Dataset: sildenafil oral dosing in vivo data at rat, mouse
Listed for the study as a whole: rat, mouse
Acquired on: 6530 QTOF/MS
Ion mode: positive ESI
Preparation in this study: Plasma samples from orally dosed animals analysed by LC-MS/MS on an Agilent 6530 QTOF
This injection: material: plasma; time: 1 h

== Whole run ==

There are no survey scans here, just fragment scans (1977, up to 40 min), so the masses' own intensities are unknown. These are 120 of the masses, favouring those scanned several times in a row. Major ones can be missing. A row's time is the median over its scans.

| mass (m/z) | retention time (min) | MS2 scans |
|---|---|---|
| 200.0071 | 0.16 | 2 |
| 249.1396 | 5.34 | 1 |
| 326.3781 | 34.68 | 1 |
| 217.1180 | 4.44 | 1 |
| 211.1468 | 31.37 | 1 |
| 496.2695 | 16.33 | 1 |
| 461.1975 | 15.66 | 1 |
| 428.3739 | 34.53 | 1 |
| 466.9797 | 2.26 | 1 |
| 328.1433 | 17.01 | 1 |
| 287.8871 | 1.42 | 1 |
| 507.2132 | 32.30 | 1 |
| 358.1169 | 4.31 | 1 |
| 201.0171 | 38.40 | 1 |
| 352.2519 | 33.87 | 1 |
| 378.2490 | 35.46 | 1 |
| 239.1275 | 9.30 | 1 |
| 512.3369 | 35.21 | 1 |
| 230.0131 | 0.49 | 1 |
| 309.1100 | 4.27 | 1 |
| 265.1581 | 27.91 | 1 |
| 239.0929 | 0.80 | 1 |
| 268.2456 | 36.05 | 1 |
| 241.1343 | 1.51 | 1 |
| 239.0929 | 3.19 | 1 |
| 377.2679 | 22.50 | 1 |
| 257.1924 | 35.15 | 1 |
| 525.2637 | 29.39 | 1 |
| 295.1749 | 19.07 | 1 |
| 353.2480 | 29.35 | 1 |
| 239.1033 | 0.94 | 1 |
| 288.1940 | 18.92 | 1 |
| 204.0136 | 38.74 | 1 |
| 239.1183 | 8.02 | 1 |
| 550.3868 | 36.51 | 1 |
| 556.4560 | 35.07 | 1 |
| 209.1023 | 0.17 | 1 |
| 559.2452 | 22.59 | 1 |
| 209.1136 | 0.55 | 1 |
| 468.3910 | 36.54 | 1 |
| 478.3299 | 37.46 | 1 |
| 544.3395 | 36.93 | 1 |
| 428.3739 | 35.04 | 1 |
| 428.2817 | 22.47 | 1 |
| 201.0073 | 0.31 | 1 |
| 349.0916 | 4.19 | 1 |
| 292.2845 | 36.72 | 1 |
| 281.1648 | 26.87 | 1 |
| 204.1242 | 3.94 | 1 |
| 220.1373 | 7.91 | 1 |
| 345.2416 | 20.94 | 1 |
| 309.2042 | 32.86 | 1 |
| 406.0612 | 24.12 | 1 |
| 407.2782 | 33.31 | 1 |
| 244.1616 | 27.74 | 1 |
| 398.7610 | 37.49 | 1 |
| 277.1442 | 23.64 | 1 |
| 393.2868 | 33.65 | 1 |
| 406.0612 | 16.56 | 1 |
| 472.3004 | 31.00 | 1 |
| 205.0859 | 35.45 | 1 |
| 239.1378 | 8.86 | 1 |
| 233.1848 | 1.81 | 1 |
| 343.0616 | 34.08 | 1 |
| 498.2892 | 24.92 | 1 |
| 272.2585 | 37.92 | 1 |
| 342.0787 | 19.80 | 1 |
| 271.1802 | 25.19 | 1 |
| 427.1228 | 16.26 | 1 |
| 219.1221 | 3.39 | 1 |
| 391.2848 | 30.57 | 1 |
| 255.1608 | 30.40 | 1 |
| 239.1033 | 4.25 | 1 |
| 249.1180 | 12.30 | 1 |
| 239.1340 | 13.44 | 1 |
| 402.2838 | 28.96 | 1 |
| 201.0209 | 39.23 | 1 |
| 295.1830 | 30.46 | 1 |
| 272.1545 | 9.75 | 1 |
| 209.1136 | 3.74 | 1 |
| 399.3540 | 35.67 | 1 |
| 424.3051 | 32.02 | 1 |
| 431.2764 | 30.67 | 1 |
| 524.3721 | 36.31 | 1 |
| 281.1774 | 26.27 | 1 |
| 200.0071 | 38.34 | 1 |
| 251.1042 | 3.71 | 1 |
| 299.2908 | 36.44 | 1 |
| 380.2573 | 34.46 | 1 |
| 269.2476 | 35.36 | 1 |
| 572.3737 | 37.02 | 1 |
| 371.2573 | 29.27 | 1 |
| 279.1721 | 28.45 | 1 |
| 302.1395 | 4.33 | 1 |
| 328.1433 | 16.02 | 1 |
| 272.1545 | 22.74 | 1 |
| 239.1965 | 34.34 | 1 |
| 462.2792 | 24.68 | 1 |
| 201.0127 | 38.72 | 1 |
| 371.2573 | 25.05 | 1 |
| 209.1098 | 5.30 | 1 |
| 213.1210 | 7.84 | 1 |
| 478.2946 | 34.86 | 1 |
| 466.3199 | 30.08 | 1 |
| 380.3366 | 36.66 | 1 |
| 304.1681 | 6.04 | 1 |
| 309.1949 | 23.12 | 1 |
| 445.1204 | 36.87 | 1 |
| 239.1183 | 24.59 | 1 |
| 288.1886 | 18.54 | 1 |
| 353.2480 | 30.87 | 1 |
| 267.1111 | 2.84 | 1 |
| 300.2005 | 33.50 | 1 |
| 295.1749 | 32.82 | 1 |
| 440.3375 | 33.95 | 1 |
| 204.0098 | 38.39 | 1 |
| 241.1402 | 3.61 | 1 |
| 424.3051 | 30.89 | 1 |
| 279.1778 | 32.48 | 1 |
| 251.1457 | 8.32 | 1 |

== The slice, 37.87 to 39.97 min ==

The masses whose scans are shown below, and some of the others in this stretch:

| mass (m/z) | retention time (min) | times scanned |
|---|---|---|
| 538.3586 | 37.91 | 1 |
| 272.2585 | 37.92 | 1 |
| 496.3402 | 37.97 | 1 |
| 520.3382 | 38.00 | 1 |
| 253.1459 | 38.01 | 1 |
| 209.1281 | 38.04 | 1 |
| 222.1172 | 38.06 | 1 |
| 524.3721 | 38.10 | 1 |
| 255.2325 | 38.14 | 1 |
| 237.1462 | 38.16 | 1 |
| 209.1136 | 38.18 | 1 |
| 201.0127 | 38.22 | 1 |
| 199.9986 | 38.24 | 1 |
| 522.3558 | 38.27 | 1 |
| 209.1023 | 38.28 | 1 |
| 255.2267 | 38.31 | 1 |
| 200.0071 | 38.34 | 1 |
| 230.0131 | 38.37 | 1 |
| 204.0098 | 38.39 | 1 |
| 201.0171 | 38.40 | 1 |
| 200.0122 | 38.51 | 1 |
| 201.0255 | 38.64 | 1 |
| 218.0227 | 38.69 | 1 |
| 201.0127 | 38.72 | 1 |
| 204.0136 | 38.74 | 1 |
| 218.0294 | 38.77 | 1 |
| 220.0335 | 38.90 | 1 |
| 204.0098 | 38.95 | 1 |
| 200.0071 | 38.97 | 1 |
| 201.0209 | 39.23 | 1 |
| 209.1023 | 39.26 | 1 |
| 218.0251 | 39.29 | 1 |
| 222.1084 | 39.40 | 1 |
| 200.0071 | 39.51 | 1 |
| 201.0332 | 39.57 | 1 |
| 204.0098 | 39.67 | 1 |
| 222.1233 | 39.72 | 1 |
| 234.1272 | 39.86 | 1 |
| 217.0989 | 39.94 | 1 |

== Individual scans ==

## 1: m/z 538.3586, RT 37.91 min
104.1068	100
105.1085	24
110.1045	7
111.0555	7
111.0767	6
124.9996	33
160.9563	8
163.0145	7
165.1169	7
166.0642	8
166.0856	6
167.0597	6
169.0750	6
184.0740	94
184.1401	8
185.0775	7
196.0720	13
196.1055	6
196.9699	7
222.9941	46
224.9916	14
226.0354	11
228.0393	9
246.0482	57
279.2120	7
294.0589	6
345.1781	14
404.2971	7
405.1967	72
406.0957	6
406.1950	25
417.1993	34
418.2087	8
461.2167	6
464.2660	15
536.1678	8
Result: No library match. No confident formula. By mass alone: 111.0555 C5H7N2O+, 104.1068 C5H14NO+.

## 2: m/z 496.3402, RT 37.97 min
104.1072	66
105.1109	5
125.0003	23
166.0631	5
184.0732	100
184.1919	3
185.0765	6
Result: Lipid: LPC 16:0 (C24H50NO7P, [M+H]+).
Peak formulas, by exact mass:
- 184.0732 = C5H15NO4P+
- 166.0631 = C5H13NO3P+
- 125.0003 = C2H6O4P+
- 104.1072 = C5H14NO+

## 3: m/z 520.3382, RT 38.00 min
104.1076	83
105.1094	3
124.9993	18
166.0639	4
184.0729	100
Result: [M+H]+ of LPC 18:2, C26H50NO7P (rule-based lipid annotation).
Peak formulas, by exact mass:
- 184.0729 = C5H15NO4P+
- 124.9993 = C2H6O4P+
- 104.1076 = C5H14NO+

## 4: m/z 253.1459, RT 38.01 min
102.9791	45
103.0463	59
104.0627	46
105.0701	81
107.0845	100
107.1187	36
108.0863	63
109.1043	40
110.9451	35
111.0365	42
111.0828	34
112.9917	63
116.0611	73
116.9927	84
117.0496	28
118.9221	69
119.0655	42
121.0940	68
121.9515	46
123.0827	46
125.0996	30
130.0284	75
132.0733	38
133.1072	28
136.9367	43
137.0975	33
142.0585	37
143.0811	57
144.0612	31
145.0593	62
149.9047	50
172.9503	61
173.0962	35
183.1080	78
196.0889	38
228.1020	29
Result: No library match. No confident formula. By mass alone: 105.0701 C8H9+.

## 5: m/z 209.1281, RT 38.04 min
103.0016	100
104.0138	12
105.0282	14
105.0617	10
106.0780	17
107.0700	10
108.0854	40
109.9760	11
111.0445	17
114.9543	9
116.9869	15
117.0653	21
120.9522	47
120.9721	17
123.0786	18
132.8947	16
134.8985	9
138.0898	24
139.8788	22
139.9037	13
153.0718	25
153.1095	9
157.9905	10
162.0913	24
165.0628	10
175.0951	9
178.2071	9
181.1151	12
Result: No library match. No confident formula. By mass alone: 117.0653 C4H9N2O2+, 111.0445 C6H7O2+.

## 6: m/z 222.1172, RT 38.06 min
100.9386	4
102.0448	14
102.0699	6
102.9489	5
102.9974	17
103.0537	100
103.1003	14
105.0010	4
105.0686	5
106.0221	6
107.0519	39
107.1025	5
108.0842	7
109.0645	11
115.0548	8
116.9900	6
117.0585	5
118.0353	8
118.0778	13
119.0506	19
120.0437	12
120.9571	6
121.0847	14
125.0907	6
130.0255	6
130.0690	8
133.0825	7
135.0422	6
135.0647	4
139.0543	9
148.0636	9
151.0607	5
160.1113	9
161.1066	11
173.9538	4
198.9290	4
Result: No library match. No confident formula.

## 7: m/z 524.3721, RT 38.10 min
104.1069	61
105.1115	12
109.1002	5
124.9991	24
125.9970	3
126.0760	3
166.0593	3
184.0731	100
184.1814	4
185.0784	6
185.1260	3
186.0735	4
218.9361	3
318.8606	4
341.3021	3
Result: Lipid: LPC 18:0 (C26H54NO7P, [M+H]+).
Peak formulas, by exact mass:
- 184.0731 = C5H15NO4P+
- 124.9991 = C2H6O4P+
- 104.1069 = C5H14NO+

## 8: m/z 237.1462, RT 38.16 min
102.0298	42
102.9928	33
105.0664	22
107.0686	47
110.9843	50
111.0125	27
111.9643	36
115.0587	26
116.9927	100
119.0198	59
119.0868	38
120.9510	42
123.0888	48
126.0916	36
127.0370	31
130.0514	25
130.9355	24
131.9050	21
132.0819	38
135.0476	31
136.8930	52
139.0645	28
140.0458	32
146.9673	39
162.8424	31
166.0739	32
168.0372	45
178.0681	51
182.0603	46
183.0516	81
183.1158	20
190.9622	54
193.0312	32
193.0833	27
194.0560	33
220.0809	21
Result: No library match. No confident formula. Precursor loses 3 H2O to 183.1158.

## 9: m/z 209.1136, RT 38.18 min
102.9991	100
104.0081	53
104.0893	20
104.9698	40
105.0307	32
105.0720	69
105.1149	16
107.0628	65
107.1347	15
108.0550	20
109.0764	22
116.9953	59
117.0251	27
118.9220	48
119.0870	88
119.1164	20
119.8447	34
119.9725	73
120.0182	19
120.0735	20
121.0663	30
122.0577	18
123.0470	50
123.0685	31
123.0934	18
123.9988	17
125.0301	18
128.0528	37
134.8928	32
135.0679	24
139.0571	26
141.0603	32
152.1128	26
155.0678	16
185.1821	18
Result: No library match. No confident formula. By mass alone: 108.0550 C5H6N3+.

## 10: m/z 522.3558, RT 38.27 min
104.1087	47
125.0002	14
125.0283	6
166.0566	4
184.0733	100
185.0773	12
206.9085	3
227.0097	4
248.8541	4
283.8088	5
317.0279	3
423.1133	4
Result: lysophosphatidylcholine; LPC 18:1; C26H52NO7P; [M+H]+.
Peak formulas, by exact mass:
- 184.0733 = C5H15NO4P+
- 125.0002 = C2H6O4P+

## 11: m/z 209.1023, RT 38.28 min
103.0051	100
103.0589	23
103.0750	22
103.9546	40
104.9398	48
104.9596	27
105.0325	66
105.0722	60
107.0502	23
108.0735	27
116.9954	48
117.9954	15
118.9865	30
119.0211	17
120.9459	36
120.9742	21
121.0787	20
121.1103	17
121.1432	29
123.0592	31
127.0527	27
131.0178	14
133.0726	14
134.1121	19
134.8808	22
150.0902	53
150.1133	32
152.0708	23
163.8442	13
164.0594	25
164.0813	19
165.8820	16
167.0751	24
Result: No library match. No confident formula. Precursor loses CH3NO to 164.0813. By mass alone: 164.0813 C8H10N3O+.

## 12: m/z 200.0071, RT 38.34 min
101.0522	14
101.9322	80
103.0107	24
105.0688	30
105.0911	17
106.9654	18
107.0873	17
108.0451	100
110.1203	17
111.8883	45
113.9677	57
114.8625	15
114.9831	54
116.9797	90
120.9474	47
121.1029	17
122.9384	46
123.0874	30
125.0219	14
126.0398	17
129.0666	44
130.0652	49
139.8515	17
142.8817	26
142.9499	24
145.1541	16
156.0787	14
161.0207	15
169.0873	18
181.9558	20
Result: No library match. No confident formula.

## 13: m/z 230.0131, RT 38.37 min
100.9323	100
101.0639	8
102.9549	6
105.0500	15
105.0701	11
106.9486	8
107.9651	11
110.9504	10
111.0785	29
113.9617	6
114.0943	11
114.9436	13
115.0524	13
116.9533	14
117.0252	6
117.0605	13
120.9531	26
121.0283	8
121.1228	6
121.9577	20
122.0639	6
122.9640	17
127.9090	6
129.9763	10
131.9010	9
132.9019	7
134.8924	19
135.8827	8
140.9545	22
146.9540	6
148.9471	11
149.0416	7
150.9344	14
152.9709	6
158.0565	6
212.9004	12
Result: Likely inorganic or metal-containing ion. Confidence 0.65.

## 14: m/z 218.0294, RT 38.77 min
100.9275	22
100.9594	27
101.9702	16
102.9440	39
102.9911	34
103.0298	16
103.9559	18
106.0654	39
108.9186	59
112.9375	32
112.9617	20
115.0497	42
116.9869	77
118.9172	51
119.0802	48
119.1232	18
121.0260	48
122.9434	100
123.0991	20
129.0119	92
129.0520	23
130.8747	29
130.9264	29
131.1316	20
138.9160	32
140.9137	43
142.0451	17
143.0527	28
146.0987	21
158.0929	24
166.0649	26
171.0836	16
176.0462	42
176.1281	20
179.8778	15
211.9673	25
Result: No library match. No confident formula.

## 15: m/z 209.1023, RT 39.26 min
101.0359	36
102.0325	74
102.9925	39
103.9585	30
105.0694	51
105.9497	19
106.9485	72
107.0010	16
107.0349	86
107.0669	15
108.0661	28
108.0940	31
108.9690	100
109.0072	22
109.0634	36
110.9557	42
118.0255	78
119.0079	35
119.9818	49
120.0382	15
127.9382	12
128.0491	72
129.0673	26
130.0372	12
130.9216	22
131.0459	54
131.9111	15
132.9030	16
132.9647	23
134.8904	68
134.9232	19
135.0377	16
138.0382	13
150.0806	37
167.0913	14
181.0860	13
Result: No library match. No confident formula. Precursor loses C2H2O to 167.0913.

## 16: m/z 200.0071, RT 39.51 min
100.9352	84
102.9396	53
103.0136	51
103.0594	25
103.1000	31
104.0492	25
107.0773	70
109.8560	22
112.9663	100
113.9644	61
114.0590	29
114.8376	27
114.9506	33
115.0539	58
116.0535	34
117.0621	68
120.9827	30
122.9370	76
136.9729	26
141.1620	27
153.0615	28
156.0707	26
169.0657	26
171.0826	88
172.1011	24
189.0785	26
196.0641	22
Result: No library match. No confident formula.

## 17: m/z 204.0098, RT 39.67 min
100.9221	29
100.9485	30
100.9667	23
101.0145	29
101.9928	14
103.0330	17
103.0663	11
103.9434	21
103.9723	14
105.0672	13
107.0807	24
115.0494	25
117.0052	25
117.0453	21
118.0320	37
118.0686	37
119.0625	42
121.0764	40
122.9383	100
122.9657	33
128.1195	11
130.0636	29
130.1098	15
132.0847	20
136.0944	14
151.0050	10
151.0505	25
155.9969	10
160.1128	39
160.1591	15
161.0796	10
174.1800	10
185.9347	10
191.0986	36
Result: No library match. No confident formula.

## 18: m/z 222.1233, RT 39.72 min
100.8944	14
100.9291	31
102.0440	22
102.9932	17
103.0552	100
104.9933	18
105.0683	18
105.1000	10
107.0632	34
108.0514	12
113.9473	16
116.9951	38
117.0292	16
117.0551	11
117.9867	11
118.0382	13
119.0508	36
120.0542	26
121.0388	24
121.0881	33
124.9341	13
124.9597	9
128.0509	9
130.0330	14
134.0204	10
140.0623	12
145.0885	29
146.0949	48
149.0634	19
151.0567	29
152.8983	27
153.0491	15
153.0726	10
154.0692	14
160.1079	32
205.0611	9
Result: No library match. No confident formula. By mass alone: 103.0552 C8H7+.

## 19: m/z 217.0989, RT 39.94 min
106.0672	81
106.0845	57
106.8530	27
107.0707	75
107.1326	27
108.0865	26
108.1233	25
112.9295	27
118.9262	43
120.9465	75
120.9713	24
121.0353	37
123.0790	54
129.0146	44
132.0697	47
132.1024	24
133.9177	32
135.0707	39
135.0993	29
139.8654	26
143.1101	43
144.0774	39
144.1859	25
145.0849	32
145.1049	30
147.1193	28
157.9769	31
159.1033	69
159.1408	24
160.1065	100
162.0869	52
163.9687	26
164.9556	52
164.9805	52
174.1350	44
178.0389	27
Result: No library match. No confident formula.

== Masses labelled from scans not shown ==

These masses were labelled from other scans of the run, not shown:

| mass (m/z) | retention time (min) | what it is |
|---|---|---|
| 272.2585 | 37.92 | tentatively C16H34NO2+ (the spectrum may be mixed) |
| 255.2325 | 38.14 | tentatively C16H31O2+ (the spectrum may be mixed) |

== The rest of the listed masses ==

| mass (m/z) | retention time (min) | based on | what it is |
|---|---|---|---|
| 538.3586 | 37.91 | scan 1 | unlabelled |
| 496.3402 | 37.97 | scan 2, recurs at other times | LPC 16:0, C24H50NO7P [M+H]+ (perhaps background, or a peak's tail) |
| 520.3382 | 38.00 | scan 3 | LPC 18:2, C26H50NO7P [M+H]+ |
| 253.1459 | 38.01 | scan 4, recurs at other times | unlabelled (perhaps background, or a peak's tail) |
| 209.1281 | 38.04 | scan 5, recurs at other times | unlabelled (perhaps background, or a peak's tail) |
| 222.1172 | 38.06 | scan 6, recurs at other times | unlabelled (perhaps background, or a peak's tail) |
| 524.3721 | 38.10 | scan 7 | LPC 18:0, C26H54NO7P [M+H]+ |
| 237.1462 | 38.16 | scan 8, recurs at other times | unlabelled (perhaps background, or a peak's tail) |
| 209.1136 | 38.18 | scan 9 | unlabelled |
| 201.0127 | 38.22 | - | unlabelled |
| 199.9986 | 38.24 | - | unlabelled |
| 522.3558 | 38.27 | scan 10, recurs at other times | LPC 18:1, C26H52NO7P [M+H]+ (perhaps background, or a peak's tail) |
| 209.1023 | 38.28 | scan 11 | unlabelled |
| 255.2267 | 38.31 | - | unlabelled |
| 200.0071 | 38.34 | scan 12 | unlabelled |
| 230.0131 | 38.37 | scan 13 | probably an inorganic or metal-containing ion |
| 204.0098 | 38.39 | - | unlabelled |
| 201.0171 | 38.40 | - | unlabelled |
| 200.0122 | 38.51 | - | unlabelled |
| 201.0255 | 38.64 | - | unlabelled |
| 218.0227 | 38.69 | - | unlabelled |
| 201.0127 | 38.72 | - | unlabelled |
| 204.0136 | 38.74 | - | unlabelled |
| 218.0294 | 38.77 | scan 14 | unlabelled |
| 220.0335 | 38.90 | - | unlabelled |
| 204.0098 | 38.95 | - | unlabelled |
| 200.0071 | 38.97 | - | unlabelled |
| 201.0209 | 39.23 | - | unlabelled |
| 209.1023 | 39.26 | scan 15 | unlabelled |
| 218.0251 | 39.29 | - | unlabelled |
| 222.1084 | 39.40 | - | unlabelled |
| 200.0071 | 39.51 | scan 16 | unlabelled |
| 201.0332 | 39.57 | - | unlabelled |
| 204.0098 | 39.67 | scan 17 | unlabelled |
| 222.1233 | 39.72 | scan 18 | unlabelled |
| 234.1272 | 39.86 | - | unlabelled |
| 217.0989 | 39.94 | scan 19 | unlabelled |